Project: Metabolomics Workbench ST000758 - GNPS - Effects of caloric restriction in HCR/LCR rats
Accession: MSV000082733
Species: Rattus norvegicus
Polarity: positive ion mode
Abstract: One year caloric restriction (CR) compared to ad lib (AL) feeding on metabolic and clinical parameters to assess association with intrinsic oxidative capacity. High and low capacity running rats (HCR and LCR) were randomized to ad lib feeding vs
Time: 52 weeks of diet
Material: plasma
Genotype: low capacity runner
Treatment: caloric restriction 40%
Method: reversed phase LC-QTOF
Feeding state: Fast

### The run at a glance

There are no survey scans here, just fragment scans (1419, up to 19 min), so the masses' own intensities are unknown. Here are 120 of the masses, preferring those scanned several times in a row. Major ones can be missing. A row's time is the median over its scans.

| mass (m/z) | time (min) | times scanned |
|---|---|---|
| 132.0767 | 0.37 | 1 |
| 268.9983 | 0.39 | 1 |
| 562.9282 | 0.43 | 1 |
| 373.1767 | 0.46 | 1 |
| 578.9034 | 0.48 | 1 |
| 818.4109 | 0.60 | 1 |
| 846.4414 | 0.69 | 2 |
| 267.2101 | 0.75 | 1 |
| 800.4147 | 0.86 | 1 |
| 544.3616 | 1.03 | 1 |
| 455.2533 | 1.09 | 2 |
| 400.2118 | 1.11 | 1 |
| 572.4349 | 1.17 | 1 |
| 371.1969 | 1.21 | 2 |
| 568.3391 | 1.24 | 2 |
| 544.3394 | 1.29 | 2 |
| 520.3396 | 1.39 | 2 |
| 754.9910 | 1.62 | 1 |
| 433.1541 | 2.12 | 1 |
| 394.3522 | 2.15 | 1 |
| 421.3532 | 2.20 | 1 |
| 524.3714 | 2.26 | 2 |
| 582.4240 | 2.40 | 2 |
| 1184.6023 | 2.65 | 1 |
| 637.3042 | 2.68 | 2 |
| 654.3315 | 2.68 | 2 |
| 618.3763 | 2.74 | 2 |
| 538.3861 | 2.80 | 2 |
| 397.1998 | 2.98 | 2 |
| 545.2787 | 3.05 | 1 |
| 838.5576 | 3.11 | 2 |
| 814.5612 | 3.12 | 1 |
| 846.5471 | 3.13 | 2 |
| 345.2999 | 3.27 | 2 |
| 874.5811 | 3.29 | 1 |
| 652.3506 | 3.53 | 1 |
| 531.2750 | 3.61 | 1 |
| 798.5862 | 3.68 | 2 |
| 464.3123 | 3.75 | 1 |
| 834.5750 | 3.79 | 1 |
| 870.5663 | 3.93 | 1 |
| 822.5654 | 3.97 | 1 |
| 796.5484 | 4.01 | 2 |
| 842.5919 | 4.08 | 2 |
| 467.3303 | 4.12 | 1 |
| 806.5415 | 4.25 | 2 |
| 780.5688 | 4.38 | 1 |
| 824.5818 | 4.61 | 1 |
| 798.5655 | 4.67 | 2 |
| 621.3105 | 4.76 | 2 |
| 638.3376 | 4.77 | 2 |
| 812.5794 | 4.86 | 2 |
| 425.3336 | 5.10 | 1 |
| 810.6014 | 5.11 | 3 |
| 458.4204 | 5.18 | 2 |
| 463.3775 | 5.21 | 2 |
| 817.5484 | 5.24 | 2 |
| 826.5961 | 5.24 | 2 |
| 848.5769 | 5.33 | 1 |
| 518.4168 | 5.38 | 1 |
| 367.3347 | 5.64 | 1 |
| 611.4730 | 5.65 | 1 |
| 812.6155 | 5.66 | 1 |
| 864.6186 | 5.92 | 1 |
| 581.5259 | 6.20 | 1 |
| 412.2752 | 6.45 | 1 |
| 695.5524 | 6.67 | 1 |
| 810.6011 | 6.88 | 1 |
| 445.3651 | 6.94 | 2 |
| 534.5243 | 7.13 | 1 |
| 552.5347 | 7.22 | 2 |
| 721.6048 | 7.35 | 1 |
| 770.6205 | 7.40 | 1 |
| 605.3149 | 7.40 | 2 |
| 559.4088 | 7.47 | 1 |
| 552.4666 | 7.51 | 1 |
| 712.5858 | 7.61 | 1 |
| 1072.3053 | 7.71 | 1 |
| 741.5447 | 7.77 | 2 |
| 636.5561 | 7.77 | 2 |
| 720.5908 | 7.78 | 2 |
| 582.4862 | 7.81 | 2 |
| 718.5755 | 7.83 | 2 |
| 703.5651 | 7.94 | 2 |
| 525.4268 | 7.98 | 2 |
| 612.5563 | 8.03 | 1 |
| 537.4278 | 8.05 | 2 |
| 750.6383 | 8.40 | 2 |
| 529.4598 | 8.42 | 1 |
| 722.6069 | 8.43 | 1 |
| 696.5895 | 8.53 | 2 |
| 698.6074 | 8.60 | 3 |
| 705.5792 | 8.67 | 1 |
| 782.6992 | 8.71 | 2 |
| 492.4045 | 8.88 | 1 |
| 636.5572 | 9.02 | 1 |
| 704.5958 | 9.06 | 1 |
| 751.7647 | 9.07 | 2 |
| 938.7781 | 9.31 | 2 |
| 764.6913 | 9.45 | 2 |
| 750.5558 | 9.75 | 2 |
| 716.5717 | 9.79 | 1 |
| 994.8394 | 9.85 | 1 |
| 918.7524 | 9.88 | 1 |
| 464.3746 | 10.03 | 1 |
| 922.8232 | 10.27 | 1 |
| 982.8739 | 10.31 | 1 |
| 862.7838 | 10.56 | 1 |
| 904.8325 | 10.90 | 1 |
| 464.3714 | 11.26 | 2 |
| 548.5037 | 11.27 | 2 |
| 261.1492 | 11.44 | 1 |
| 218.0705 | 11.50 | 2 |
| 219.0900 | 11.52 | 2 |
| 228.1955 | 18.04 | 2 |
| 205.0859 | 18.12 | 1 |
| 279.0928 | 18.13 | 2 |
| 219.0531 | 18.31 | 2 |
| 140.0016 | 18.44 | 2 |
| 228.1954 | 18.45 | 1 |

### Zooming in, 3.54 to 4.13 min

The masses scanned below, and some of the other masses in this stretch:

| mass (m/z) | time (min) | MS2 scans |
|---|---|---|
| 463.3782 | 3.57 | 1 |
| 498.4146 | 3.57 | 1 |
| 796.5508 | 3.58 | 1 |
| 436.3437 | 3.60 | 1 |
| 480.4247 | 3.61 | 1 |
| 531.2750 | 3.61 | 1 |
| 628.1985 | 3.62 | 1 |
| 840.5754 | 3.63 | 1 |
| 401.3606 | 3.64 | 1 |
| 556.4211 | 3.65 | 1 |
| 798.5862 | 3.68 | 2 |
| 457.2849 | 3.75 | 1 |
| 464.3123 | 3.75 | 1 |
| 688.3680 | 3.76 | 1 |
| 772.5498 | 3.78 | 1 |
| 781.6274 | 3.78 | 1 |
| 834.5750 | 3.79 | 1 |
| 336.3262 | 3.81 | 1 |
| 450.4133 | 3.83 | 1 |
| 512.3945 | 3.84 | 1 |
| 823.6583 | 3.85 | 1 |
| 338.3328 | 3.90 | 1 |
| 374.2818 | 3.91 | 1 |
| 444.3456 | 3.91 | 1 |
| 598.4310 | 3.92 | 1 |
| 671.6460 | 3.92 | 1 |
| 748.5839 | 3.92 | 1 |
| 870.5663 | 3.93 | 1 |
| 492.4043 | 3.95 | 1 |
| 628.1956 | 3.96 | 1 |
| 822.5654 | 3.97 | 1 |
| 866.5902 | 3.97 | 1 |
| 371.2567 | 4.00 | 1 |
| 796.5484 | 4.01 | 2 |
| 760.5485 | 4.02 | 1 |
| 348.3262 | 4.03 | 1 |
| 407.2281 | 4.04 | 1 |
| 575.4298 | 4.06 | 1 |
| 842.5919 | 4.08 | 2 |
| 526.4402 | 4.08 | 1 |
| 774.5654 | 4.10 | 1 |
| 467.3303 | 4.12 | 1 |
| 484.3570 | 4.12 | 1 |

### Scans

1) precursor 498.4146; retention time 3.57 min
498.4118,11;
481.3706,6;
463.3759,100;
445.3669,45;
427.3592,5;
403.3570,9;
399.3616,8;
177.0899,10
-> Ion C29H56NO5+, likely [M+NH4]+ of C29H52O5; structure open.
Peaks:
- 399.3616: C28H47O+
- 403.3570: C27H47O2+
- 427.3592: C29H47O2+
- 445.3669: C29H49O3+
- 463.3759: C29H51O4+
- 498.4118: C29H56NO5+ precursor

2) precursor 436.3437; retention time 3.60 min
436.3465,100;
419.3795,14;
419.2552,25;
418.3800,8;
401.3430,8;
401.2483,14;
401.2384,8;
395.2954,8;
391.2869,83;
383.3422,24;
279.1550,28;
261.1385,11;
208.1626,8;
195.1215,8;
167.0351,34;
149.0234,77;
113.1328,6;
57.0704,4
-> Neutral losses: C2H7N to 391.2869. Fragments with one fitting formula: 113.1328 C8H17+, 57.0704 C4H9+.

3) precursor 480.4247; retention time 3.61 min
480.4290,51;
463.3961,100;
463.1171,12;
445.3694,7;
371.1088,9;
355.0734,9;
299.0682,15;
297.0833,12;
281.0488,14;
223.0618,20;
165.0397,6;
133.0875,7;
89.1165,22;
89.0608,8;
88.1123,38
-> Tentative composition C26H58NO6+.

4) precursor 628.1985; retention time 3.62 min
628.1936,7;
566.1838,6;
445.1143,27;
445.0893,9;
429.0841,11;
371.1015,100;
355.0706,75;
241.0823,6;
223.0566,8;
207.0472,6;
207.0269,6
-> Reads as siloxane background ion.

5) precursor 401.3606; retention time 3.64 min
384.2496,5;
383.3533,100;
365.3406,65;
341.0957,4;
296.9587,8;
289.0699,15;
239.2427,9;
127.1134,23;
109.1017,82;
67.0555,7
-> Neutral losses: 2 H2O to 365.3406. Formula candidates: C24H49O4+, score 0.92. The first would be C24H48O4 as [M+H]+. Assuming C24H49O4+: fragments: 383.3533 C24H47O3+, 365.3406 C24H45O2+, 109.1017 C8H13+.

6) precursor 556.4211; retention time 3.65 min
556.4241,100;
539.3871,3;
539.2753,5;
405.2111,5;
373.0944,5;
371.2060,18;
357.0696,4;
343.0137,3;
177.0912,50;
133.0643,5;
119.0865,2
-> Formula candidates: C31H58NO7+, score 0.84. The first would be C31H57NO7 as [M+H]+. Assuming C31H58NO7+: fragments: 371.2060 C19H31O7+, 177.0912 C11H13O2+, 133.0643 C9H9O+, 119.0865 C9H11+.

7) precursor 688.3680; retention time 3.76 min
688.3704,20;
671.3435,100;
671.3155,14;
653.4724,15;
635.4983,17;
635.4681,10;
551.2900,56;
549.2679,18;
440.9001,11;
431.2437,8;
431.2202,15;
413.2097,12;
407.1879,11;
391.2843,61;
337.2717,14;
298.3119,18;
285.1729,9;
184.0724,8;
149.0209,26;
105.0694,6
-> Neutral losses: NH3 to 671.3435. Fragments with one fitting formula: 105.0694 C8H9+. Formula candidates: C32H59NNaO11S+, score 0.21.

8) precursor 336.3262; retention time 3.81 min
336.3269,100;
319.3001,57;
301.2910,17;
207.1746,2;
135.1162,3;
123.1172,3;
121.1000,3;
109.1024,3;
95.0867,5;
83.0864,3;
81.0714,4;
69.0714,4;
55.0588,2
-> Ion formula C22H42NO+; adduct and structure open.
Peaks:
- 83.0864: C6H11+
- 109.1024: C8H13+
- 123.1172: C9H15+
- 135.1162: C10H15+
- 207.1746: C14H23O+
- 301.2910: C22H37+
- 319.3001: C22H39O+
- 336.3269: C22H42NO+ precursor

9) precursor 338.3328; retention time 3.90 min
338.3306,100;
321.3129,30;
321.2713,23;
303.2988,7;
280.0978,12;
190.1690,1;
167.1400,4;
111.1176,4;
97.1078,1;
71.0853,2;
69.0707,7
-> Fragments with one fitting formula: 111.1176 C8H15+, 71.0853 C5H11+, 69.0707 C5H9+.

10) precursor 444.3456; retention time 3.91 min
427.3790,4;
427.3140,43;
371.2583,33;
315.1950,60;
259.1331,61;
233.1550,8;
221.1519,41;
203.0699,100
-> Ion C28H46NO3+, likely [M+NH4]+ of C28H42O3; structure open.
Peaks:
- 203.0699: C12H11O3+
- 233.1550: C15H21O2+
- 259.1331: C16H19O3+
- 315.1950: C20H27O3+
- 371.2583: C24H35O3+
Possible structures for C28H42O3 [M+NH4]+ (probability):
- CC(C)(C)c1cc(Oc2cc(C(C)(C)C)cc(C(C)(C)C)c2O)c(O)c(C(C)(C)C)c1, p=0.25
- CC(C)(C)c1cc(Oc2cc(C(C)(C)C)c(O)c(C(C)(C)C)c2)cc(C(C)(C)C)c1O, p=0.21
- CC(C)(C)c1cc(Oc2cc(C(C)(C)C)c(O)cc2C(C)(C)C)c(C(C)(C)C)cc1O, p=0.06
- CC(C)(C)c1cc(O)cc(C(C)(C)C)c1Oc1c(C(C)(C)C)cc(O)cc1C(C)(C)C, p=0.05
- CC(C)(C)c1c(O)ccc(Oc2ccc(O)c(C(C)(C)C)c2C(C)(C)C)c1C(C)(C)C, p=0.03
- none of these, p=0.40

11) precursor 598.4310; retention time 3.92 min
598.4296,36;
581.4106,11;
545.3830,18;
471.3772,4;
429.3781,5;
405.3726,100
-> Ion C33H60NO8+, likely [M+NH4]+ of C33H56O8; structure open. A better scan would help confirm this.
Peaks:
- 405.3726: C27H49O2+
- 545.3830: C33H53O6+
- 598.4296: C33H60NO8+ precursor
Possible structures for C33H56O8 [M+NH4]+ (probability):
- CCCCCCCCCCCCCCCCCCCCCc1cc(O)cc(OC2OC(C(=O)O)C(O)C(O)C2O)c1 (in silico), p=0.17
- none of these, p=0.83

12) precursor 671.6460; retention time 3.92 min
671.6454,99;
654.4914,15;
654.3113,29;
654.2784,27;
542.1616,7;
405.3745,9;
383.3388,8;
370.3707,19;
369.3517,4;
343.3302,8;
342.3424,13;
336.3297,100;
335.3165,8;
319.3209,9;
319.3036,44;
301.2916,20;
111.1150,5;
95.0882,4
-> Tentative composition C44H83N2O2+. Another ion of the same compound would help confirm this.

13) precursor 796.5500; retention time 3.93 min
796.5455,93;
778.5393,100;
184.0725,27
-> Tentative composition C44H79NO9P+.
Peaks:
- 184.0725: C5H15NO4P+
- 778.5393: C44H77NO8P+
- 796.5455: C44H79NO9P+ precursor

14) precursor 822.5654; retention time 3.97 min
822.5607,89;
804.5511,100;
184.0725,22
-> Likely the lipid PC 38:6;O (C46H80NO9P, [M+H]+).
Peaks:
- 184.0725: C5H15NO4P+
- 804.5511: C46H79NO8P+
- 822.5607: C46H81NO9P+ precursor

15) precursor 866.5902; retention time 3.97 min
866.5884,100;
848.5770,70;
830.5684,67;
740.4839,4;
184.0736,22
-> Tentatively the lipid PC 40:6;O2 (C48H84NO10P, [M+H]+).
Peaks:
- 184.0736: C5H15NO4P+
- 740.4839: C40H71NO9P+
- 830.5684: C48H81NO8P+
- 848.5770: C48H83NO9P+
- 866.5884: C48H85NO10P+ precursor

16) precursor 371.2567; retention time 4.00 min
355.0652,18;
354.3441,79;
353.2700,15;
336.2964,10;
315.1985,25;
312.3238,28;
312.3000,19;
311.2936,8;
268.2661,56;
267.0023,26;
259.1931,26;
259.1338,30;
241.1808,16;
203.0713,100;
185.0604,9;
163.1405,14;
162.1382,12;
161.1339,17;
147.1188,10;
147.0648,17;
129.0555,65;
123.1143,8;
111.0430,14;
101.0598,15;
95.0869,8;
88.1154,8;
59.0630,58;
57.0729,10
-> Tentative composition C24H35O3+.

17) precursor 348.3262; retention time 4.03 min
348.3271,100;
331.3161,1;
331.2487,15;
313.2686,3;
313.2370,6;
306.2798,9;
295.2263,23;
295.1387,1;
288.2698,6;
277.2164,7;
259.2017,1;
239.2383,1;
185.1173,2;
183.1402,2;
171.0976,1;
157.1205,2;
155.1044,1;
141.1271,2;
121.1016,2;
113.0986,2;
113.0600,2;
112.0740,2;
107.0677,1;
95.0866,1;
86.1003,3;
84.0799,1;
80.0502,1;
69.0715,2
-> Tentative composition C23H42NO+. The call may need more than this one scan.

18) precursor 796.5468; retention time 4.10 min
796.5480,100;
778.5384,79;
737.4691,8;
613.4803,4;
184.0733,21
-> Tentatively the lipid PC 34:2;O (C42H80NO9P, [M+Na]+). Another ion of the same compound would help confirm this.
Peaks:
- 737.4691: C39H71NaO9P+
- 778.5384: C42H78NNaO8P+
- 796.5480: C42H80NNaO9P+ precursor

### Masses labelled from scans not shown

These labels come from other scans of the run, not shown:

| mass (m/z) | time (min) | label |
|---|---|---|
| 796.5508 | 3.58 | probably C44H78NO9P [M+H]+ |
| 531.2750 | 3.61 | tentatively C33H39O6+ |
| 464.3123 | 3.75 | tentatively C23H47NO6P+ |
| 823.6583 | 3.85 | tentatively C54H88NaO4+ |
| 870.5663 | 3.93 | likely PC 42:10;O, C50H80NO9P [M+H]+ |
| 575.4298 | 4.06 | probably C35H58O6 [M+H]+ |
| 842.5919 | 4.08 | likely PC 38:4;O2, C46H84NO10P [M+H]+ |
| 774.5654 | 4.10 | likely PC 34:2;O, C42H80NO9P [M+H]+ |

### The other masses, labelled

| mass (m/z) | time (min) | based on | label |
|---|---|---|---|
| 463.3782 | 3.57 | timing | probably [M+H-H2O]+ of the molecule that gives 498.4146 (C29H52O5) |
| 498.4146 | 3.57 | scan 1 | probably C29H52O5 [M+NH4]+ |
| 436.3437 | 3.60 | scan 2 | unknown |
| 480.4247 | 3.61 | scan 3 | tentatively C26H58NO6+ |
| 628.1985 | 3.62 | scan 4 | probably a siloxane background ion |
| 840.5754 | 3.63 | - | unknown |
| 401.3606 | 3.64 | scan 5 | unknown |
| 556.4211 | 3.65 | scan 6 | unknown |
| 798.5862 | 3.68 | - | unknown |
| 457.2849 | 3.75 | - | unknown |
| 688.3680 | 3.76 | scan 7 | unknown |
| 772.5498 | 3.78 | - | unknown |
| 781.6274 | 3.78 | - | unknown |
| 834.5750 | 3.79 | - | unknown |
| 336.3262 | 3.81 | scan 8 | C22H42NO+ |
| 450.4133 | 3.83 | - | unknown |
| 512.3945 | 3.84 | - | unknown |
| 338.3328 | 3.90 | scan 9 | unknown |
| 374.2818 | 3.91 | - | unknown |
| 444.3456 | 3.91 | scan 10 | probably C28H42O3 [M+NH4]+ |
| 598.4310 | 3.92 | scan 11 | probably C33H56O8 [M+NH4]+ |
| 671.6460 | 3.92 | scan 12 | tentatively C44H83N2O2+ |
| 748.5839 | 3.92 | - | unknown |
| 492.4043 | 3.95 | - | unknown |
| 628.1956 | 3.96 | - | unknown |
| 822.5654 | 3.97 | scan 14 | likely PC 38:6;O, C46H80NO9P [M+H]+ |
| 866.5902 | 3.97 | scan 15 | tentatively PC 40:6;O2, C48H84NO10P [M+H]+ |
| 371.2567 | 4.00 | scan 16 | tentatively C24H35O3+ |
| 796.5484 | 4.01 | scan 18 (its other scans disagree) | tentatively PC 34:2;O, C42H80NO9P [M+Na]+ |
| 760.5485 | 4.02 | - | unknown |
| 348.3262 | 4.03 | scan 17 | tentatively C23H42NO+ |
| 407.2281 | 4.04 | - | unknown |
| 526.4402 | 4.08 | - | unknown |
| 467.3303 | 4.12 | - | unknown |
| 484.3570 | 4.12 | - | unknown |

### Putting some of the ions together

- At 3.57 min, 2 masses probably come from one molecule, C29H52O5: 498.4146 [M+NH4]+ and 463.3782 [M+H-H2O]+.